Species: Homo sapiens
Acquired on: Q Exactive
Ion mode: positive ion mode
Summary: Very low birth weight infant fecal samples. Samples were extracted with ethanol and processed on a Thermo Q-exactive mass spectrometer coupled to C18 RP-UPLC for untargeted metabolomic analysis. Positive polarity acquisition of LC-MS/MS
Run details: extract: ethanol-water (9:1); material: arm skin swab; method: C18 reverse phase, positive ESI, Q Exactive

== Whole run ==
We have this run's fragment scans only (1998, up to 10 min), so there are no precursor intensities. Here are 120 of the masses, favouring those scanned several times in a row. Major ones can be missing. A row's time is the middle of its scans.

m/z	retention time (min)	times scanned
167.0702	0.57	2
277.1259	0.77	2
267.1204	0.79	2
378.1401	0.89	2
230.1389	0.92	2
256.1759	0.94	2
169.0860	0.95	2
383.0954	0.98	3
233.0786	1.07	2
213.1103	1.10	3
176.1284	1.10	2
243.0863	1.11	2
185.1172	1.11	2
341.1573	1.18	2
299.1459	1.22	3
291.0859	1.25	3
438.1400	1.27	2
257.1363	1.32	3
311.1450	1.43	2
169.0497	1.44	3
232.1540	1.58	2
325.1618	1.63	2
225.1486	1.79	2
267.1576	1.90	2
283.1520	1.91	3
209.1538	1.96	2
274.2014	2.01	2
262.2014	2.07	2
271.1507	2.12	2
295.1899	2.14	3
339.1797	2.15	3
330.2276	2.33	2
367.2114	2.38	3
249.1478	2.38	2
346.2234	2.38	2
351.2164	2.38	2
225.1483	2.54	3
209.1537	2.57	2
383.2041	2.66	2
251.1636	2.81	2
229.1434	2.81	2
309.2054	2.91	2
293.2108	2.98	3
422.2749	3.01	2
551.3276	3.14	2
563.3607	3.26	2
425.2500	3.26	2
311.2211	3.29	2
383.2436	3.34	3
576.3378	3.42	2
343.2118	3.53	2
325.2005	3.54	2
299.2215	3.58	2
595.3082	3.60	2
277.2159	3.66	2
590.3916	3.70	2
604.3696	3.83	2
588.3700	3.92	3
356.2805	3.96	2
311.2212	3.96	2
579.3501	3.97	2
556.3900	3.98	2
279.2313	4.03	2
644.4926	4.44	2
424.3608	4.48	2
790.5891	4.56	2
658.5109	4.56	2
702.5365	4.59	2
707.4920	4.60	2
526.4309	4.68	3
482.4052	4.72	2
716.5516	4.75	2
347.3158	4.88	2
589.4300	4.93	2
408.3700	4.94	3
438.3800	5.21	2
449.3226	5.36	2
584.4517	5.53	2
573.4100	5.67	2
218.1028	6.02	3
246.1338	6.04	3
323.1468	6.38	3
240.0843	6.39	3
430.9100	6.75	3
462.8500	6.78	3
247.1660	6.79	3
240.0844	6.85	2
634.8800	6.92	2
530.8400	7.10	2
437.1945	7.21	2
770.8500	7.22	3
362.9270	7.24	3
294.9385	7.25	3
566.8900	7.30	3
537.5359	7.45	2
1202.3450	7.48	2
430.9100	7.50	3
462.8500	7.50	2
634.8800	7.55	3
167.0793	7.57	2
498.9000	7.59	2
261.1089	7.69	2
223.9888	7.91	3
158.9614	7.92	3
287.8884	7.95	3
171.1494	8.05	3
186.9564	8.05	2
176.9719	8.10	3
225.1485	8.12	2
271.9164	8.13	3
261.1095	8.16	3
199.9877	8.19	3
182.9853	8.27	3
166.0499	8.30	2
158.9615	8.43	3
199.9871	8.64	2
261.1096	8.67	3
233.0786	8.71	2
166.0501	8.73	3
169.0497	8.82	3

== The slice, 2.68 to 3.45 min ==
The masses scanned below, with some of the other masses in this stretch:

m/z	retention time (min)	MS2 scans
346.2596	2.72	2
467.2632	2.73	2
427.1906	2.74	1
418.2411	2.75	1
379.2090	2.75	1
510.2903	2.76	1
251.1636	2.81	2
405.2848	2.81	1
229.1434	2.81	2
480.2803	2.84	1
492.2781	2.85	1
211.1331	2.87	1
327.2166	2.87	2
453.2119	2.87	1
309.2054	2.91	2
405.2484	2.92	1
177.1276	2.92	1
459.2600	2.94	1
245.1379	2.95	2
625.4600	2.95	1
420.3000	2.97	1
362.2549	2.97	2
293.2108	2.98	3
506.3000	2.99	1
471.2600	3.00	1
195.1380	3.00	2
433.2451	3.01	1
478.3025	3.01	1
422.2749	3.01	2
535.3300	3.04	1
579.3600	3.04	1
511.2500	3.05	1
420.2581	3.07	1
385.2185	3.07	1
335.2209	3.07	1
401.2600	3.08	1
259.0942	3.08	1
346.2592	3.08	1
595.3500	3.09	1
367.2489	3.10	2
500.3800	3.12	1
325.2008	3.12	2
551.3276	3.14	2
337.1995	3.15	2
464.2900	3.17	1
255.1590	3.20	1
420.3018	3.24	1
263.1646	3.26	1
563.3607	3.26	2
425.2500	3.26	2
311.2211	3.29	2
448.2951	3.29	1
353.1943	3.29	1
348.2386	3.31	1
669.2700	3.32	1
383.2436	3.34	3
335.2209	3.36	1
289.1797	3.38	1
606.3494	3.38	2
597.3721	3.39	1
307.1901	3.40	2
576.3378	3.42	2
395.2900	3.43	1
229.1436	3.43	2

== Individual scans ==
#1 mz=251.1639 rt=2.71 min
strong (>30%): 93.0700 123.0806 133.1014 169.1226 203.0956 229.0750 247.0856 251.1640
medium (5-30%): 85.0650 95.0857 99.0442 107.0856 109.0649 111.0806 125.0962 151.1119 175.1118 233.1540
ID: Tentative composition C15H23O3+. Estimated probability 0.86.
Peak formulas, by exact mass: 85.0650: C5H9O+ loss of C10H14O2; 93.0700: C7H9+ loss of C8H14O3; 95.0857: C7H11+ loss of C8H12O3; 99.0442: C5H7O2+ loss of C10H16O; 107.0856: C8H11+ loss of C7H12O3; 109.0649: C7H9O+ loss of C8H14O2; 111.0806: C7H11O+ loss of C8H12O2; 133.1014: C10H13+ loss of C5H10O3; 151.1119: C10H15O+ loss of C5H8O2; 169.1226: C10H17O2+ loss of C5H6O; 175.1118: C12H15O+ loss of C3H8O2; 233.1540: C15H21O2+ loss of H2O; 251.1640: precursor

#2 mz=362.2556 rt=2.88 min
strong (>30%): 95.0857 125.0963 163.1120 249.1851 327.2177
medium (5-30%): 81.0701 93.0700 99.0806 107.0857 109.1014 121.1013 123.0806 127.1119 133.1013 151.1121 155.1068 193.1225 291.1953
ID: Likely formula C18H32O6 ([M+NH4]+, ion C18H36NO6+). Estimated probability 0.81.
Peak formulas, by exact mass: 81.0701: C6H9+; 93.0700: C7H9+; 95.0857: C7H11+; 99.0806: C6H11O+; 107.0857: C8H11+; 109.1014: C8H13+; 127.1119: C8H15O+; 133.1013: C10H13+; 151.1121: C10H15O+; 155.1068: C9H15O2+; 163.1120: C11H15O+; 193.1225: C12H17O2+; 249.1851: C16H25O2+; 291.1953: C18H27O3+; 327.2177: C18H31O5+ loss of H2O + NH3

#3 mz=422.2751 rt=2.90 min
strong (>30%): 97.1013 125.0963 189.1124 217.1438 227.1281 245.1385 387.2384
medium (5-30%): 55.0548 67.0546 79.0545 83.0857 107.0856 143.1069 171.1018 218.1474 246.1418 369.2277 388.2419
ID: Tentative composition C20H40NO8+.
Peak formulas, by exact mass: 55.0548: C4H7+; 67.0546: C5H7+; 79.0545: C6H7+; 83.0857: C6H11+; 97.1013: C7H13+; 107.0856: C8H11+; 143.1069: C8H15O2+; 171.1018: C9H15O3+; 189.1124: C9H17O4+; 217.1438: C11H21O4+; 227.1281: C12H19O4+; 245.1385: C12H21O5+ loss of C8H19NO3; 369.2277: C20H33O6+ loss of 2 H2O + NH3; 387.2384: C20H35O7+ loss of H2O + NH3

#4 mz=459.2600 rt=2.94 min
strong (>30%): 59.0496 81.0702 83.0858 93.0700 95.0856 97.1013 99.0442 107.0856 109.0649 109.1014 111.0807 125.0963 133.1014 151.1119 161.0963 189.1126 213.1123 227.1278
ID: Tentative composition C23H39O9+. This scan alone may not settle the call. Estimated probability 0.82.
Peak formulas, by exact mass: 59.0496: C3H7O+; 81.0702: C6H9+; 83.0858: C6H11+; 93.0700: C7H9+; 95.0856: C7H11+; 97.1013: C7H13+; 99.0442: C5H7O2+; 107.0856: C8H11+; 109.0649: C7H9O+; 109.1014: C8H13+; 111.0807: C7H11O+; 133.1014: C10H13+; 151.1119: C10H15O+; 161.0963: C11H13O+; 189.1126: C9H17O4+; 213.1123: C11H17O4+; 227.1278: C12H19O4+

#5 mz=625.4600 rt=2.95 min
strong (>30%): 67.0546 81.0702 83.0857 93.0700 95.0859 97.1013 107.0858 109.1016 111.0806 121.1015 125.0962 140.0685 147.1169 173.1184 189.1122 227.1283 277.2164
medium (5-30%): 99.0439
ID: Small ions: 147.1169 C11H15+, 109.1016 C8H13+, 107.0858 C8H11+, 97.1013 C7H13+, 95.0859 C7H11+, 93.0700 C7H9+, 83.0857 C6H11+, 81.0702 C6H9+, 67.0546 C5H7+. Formula candidates: C38H61N2O5+, score 0.11.

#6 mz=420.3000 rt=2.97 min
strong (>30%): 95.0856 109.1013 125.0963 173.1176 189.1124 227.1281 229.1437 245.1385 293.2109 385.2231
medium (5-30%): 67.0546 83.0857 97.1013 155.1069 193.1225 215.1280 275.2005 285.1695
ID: Small ions: 109.1013 C8H13+, 97.1013 C7H13+, 95.0856 C7H11+, 83.0857 C6H11+, 67.0546 C5H7+.

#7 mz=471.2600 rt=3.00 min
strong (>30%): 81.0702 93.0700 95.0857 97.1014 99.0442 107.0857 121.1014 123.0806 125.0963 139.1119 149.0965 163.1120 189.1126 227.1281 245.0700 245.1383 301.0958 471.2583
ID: Tentative composition C24H39O9+. Estimated probability 0.88.
Peak formulas, by exact mass: 81.0702: C6H9+; 93.0700: C7H9+; 95.0857: C7H11+; 97.1014: C7H13+; 99.0442: C5H7O2+; 107.0857: C8H11+; 139.1119: C9H15O+; 149.0965: C10H13O+; 163.1120: C11H15O+; 189.1126: C9H17O4+; 227.1281: C12H19O4+; 245.1383: C12H21O5+; 471.2583: precursor

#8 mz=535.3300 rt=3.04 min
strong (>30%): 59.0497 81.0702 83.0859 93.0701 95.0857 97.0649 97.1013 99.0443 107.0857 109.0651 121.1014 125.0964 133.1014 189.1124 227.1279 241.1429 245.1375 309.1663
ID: Small ions: 133.1014 C10H13+, 107.0857 C8H11+, 97.1013 C7H13+, 95.0857 C7H11+, 93.0701 C7H9+, 83.0859 C6H11+, 81.0702 C6H9+, 59.0497 C3H7O+.

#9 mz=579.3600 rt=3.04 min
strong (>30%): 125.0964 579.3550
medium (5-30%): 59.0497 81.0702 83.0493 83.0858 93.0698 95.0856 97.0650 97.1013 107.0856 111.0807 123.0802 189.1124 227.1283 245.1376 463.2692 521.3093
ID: Small ions: 107.0856 C8H11+, 97.1013 C7H13+, 95.0856 C7H11+, 93.0698 C7H9+, 83.0858 C6H11+, 81.0702 C6H9+, 59.0497 C3H7O+.

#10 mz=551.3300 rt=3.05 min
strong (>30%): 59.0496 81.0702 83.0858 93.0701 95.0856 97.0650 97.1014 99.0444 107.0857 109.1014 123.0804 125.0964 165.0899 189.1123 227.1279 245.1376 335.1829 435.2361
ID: Tentative composition C27H48N2NaO8+. Another ion of the same compound would help confirm this. Estimated probability 0.53.
Peak formulas, by exact mass: 59.0496: C3H7O+; 81.0702: C6H9+; 83.0858: C6H11+; 93.0701: C7H9+; 95.0856: C7H11+; 97.0650: C6H9O+; 97.1014: C7H13+; 99.0444: C5H7O2+; 107.0857: C8H11+; 109.1014: C8H13+; 189.1123: C9H17O4+; 227.1279: C12H19O4+

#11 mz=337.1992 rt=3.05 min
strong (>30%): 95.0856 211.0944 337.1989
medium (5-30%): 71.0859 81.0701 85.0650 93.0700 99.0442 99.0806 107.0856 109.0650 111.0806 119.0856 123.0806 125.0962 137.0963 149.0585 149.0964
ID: Tentative composition C19H29O5+. This scan alone may not settle the call. Estimated probability 0.82.
Peak formulas, by exact mass: 71.0859: C5H11+; 81.0701: C6H9+; 85.0650: C5H9O+; 93.0700: C7H9+; 95.0856: C7H11+; 99.0442: C5H7O2+; 99.0806: C6H11O+; 107.0856: C8H11+; 109.0650: C7H9O+; 111.0806: C7H11O+; 119.0856: C9H11+; 137.0963: C9H13O+; 149.0964: C10H13O+ loss of C9H16O4; 337.1989: precursor

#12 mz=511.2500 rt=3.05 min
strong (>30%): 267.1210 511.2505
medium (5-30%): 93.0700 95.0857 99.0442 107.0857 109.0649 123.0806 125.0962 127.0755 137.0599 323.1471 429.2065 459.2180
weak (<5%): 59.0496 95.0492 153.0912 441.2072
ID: Tentative composition C24H40NaO10+. Estimated probability 0.78.
Peak formulas, by exact mass: 59.0496: C3H7O+; 93.0700: C7H9+; 95.0492: C6H7O+; 95.0857: C7H11+; 99.0442: C5H7O2+; 107.0857: C8H11+; 109.0649: C7H9O+; 127.0755: C7H11O2+; 137.0599: C8H9O2+; 153.0912: C9H13O2+; 267.1210: C12H20NaO5+; 441.2072: C20H34NaO9+ loss of C4H6O; 459.2180: C20H36NaO10+ loss of C4H4; 511.2505: precursor

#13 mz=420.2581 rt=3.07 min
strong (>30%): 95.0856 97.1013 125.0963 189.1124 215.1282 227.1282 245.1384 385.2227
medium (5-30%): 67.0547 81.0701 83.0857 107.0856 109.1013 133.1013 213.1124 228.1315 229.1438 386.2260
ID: Tentative composition C20H38NO8+.
Peak formulas, by exact mass: 67.0547: C5H7+; 81.0701: C6H9+; 83.0857: C6H11+; 95.0856: C7H11+; 97.1013: C7H13+; 107.0856: C8H11+; 109.1013: C8H13+; 133.1013: C10H13+; 189.1124: C9H17O4+; 213.1124: C11H17O4+; 215.1282: C11H19O4+; 227.1282: C12H19O4+ loss of C8H19NO4; 229.1438: C12H21O4+ loss of C8H17NO4; 245.1384: C12H21O5+ loss of C8H17NO3; 385.2227: C20H33O7+ loss of H2O + NH3

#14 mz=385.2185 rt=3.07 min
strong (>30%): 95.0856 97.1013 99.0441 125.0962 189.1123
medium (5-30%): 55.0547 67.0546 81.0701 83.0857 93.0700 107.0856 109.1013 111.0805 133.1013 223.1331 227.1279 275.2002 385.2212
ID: Small ions: 133.1013 C10H13+, 109.1013 C8H13+, 107.0856 C8H11+, 97.1013 C7H13+, 95.0856 C7H11+, 93.0700 C7H9+, 83.0857 C6H11+, 81.0701 C6H9+, 67.0546 C5H7+, 55.0547 C4H7+.

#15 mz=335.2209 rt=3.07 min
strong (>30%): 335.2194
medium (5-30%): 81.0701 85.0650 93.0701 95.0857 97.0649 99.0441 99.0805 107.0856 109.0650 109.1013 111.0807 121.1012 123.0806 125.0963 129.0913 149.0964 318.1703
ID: Tentative composition C18H32NaO4+. Estimated probability 0.78.
Peak formulas, by exact mass: 81.0701: C6H9+; 85.0650: C5H9O+; 93.0701: C7H9+; 95.0857: C7H11+; 97.0649: C6H9O+; 99.0441: C5H7O2+; 99.0805: C6H11O+; 107.0856: C8H11+; 109.0650: C7H9O+; 109.1013: C8H13+; 111.0807: C7H11O+; 129.0913: C7H13O2+; 149.0964: C10H13O+; 335.2194: precursor

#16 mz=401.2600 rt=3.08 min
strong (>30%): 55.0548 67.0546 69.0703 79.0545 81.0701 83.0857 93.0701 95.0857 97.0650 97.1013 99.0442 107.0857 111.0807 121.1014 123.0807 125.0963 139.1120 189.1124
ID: Small ions: 107.0857 C8H11+, 97.1013 C7H13+, 95.0857 C7H11+, 93.0701 C7H9+, 83.0857 C6H11+, 81.0701 C6H9+, 79.0545 C6H7+, 69.0703 C5H9+, 67.0546 C5H7+, 55.0548 C4H7+.

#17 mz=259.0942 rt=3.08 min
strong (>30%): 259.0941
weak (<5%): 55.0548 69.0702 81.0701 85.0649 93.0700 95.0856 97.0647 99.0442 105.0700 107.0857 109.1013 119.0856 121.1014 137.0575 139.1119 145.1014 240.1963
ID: Likely formula C13H16O4 ([M+Na]+, ion C13H16NaO4+). Estimated probability 0.77.
Peak formulas, by exact mass: 55.0548: C4H7+; 69.0702: C5H9+ loss of C8H7NaO4; 81.0701: C6H9+ loss of C7H7NaO4; 85.0649: C5H9O+ loss of C8H7NaO3; 93.0700: C7H9+ loss of C6H7NaO4; 95.0856: C7H11+ loss of C6H5NaO4; 97.0647: C6H9O+ loss of C7H7NaO3; 99.0442: C5H7O2+ loss of C8H9NaO2; 105.0700: C8H9+ loss of C5H7NaO4; 107.0857: C8H11+ loss of C5H5NaO4; 109.1013: C8H13+ loss of C5H3NaO4; 119.0856: C9H11+ loss of C4H5NaO4; 137.0575: C6H10NaO2+ loss of C7H6O2; 139.1119: C9H15O+ loss of C4HNaO3; 145.1014: C11H13+ loss of C2H3NaO4; 259.0941: precursor

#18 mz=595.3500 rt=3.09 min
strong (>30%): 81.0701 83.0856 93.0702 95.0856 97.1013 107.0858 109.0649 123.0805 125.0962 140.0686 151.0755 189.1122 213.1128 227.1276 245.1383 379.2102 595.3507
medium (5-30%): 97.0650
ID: Small ions: 107.0858 C8H11+, 97.1013 C7H13+, 95.0856 C7H11+, 93.0702 C7H9+, 83.0856 C6H11+, 81.0701 C6H9+. Formula candidates: C32H51O10+, score 0.18.

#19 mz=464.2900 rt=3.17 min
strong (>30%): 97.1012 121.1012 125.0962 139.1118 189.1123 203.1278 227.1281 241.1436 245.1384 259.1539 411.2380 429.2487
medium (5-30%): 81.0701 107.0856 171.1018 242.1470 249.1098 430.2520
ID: Small ions: 107.0856 C8H11+, 97.1012 C7H13+, 81.0701 C6H9+.

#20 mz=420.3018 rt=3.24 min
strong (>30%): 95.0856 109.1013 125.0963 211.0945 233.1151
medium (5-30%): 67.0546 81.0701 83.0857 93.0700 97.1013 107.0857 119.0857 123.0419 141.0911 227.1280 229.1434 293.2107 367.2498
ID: Small ions: 119.0857 C9H11+, 109.1013 C8H13+, 107.0857 C8H11+, 97.1013 C7H13+, 95.0856 C7H11+, 93.0700 C7H9+, 83.0857 C6H11+, 81.0701 C6H9+, 67.0546 C5H7+.

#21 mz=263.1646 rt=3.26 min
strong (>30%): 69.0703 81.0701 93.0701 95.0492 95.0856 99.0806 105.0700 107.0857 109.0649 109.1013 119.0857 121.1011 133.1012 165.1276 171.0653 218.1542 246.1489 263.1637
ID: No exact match. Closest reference: FA 18:3;O2 ([M+H-H2O]+ 293.2111), shifted by -30.0470 (-C2H6). That gives C16H23O3+. The formula is firmer than the structure.
Peak formulas, by exact mass: 69.0703: C5H9+ loss of C11H14O3; 81.0701: C6H9+ loss of C10H14O3; 93.0701: C7H9+ loss of C9H14O3; 95.0492: C6H7O+ loss of C10H16O2; 95.0856: C7H11+ loss of C9H12O3; 105.0700: C8H9+ loss of C8H14O3; 107.0857: C8H11+ loss of C8H12O3; 109.0649: C7H9O+ loss of C9H14O2; 109.1013: C8H13+ loss of C8H10O3; 119.0857: C9H11+ loss of C7H12O3; 133.1012: C10H13+ loss of C6H10O3; 263.1637: precursor

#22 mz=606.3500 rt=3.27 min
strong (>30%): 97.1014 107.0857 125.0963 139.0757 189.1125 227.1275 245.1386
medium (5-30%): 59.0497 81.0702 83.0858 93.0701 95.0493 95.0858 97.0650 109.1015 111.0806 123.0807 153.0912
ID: Tentative composition C29H52NO12+.
Peak formulas, by exact mass: 59.0497: C3H7O+; 81.0702: C6H9+; 83.0858: C6H11+; 93.0701: C7H9+; 95.0493: C6H7O+; 95.0858: C7H11+; 97.0650: C6H9O+; 97.1014: C7H13+; 107.0857: C8H11+; 109.1015: C8H13+; 111.0806: C7H11O+; 139.0757: C8H11O2+; 153.0912: C9H13O2+; 189.1125: C9H17O4+; 227.1275: C12H19O4+; 245.1386: C12H21O5+

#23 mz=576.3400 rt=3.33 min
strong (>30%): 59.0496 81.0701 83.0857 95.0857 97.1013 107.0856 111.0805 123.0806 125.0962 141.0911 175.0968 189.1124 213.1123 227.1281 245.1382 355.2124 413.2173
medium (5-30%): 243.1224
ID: Tentative composition C28H50NO11+. Estimated probability 0.56.
Peak formulas, by exact mass: 59.0496: C3H7O+; 81.0701: C6H9+; 83.0857: C6H11+; 95.0857: C7H11+; 97.1013: C7H13+; 107.0856: C8H11+; 111.0805: C7H11O+; 141.0911: C8H13O2+; 175.0968: C8H15O4+; 189.1124: C9H17O4+; 213.1123: C11H17O4+; 227.1281: C12H19O4+; 243.1224: C12H19O5+; 245.1382: C12H21O5+; 355.2124: C19H31O6+; 413.2173: C21H33O8+ loss of C7H17NO3

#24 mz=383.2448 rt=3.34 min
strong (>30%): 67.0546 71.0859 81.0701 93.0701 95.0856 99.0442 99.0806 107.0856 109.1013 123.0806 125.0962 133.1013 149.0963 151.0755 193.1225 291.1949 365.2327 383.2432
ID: Likely formula C21H34O6 ([M+H]+, ion C21H35O6+). This scan alone may not settle the call. Estimated probability 0.73.
Peak formulas, by exact mass: 67.0546: C5H7+; 71.0859: C5H11+; 81.0701: C6H9+; 93.0701: C7H9+; 95.0856: C7H11+; 99.0442: C5H7O2+; 99.0806: C6H11O+; 107.0856: C8H11+; 109.1013: C8H13+; 133.1013: C10H13+; 149.0963: C10H13O+; 151.0755: C9H11O2+; 193.1225: C12H17O2+ loss of C9H18O4; 291.1949: C18H27O3+ loss of C3H8O3; 365.2327: C21H33O5+ loss of H2O; 383.2432: precursor

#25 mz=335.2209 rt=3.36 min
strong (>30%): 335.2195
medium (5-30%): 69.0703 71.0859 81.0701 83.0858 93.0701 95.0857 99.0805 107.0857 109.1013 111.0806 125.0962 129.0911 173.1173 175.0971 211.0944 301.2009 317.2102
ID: Tentative composition C18H32NaO4+. Estimated probability 0.88.
Peak formulas, by exact mass: 69.0703: C5H9+; 71.0859: C5H11+; 81.0701: C6H9+; 83.0858: C6H11+; 93.0701: C7H9+; 95.0857: C7H11+; 99.0805: C6H11O+; 107.0857: C8H11+; 109.1013: C8H13+; 111.0806: C7H11O+; 129.0911: C7H13O2+; 173.1173: C9H17O3+ loss of C9H15NaO; 175.0971: C8H15O4+ loss of C10H17Na; 211.0944: C9H16NaO4+ loss of C9H16; 317.2102: C18H30NaO3+ loss of H2O; 335.2195: precursor

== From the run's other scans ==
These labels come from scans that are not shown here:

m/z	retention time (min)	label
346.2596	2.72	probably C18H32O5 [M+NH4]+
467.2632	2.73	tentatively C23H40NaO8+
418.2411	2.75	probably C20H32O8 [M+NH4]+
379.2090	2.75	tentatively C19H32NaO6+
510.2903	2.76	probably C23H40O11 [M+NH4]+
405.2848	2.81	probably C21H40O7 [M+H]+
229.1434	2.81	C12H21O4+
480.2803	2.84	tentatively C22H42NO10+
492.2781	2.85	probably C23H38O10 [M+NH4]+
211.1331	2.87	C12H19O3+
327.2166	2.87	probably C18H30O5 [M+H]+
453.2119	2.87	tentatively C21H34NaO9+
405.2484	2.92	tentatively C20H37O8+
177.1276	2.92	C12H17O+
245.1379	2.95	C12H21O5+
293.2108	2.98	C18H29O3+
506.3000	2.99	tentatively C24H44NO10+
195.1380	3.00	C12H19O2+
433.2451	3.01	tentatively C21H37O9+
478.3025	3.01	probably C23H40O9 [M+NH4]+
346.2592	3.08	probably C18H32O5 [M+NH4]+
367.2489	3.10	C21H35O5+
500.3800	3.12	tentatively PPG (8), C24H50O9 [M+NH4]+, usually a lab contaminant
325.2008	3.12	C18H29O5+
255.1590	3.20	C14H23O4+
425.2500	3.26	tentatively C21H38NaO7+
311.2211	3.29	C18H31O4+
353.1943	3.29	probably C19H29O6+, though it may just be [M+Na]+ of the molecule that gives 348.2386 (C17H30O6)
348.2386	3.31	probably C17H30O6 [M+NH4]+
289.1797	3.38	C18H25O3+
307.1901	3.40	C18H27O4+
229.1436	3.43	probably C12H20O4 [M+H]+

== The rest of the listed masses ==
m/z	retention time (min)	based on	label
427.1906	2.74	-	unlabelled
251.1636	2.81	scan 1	tentatively C15H23O3+
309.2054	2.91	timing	probably [M+H-2H2O]+ of the molecule that gives 362.2549 (C18H32O6)
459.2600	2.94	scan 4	tentatively C23H39O9+
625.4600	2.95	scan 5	unlabelled
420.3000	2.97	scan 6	unlabelled
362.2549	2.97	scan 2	probably C18H32O6 [M+NH4]+
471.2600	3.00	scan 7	tentatively C24H39O9+
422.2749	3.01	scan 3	tentatively C20H40NO8+
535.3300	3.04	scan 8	unlabelled
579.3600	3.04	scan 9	unlabelled
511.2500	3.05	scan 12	tentatively C24H40NaO10+
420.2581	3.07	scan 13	tentatively C20H38NO8+
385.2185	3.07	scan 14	unlabelled
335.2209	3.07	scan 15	tentatively C18H32NaO4+
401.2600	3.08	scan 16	unlabelled
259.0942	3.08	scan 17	probably C13H16O4 [M+Na]+
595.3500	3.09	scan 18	unlabelled
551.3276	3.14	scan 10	tentatively C27H48N2NaO8+
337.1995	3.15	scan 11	tentatively C19H29O5+
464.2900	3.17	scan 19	unlabelled
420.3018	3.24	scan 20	unlabelled
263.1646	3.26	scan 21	C16H23O3+
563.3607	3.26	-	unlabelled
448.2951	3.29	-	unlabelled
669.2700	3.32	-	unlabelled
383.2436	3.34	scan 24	probably C21H34O6 [M+H]+
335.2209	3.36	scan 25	tentatively C18H32NaO4+
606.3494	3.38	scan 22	tentatively C29H52NO12+
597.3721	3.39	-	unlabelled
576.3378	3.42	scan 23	tentatively C28H50NO11+
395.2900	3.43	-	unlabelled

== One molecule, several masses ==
- At 2.97 min, 2 masses probably come from one molecule, C18H32O6: 362.2549 [M+NH4]+ and 309.2054 [M+H-2H2O]+.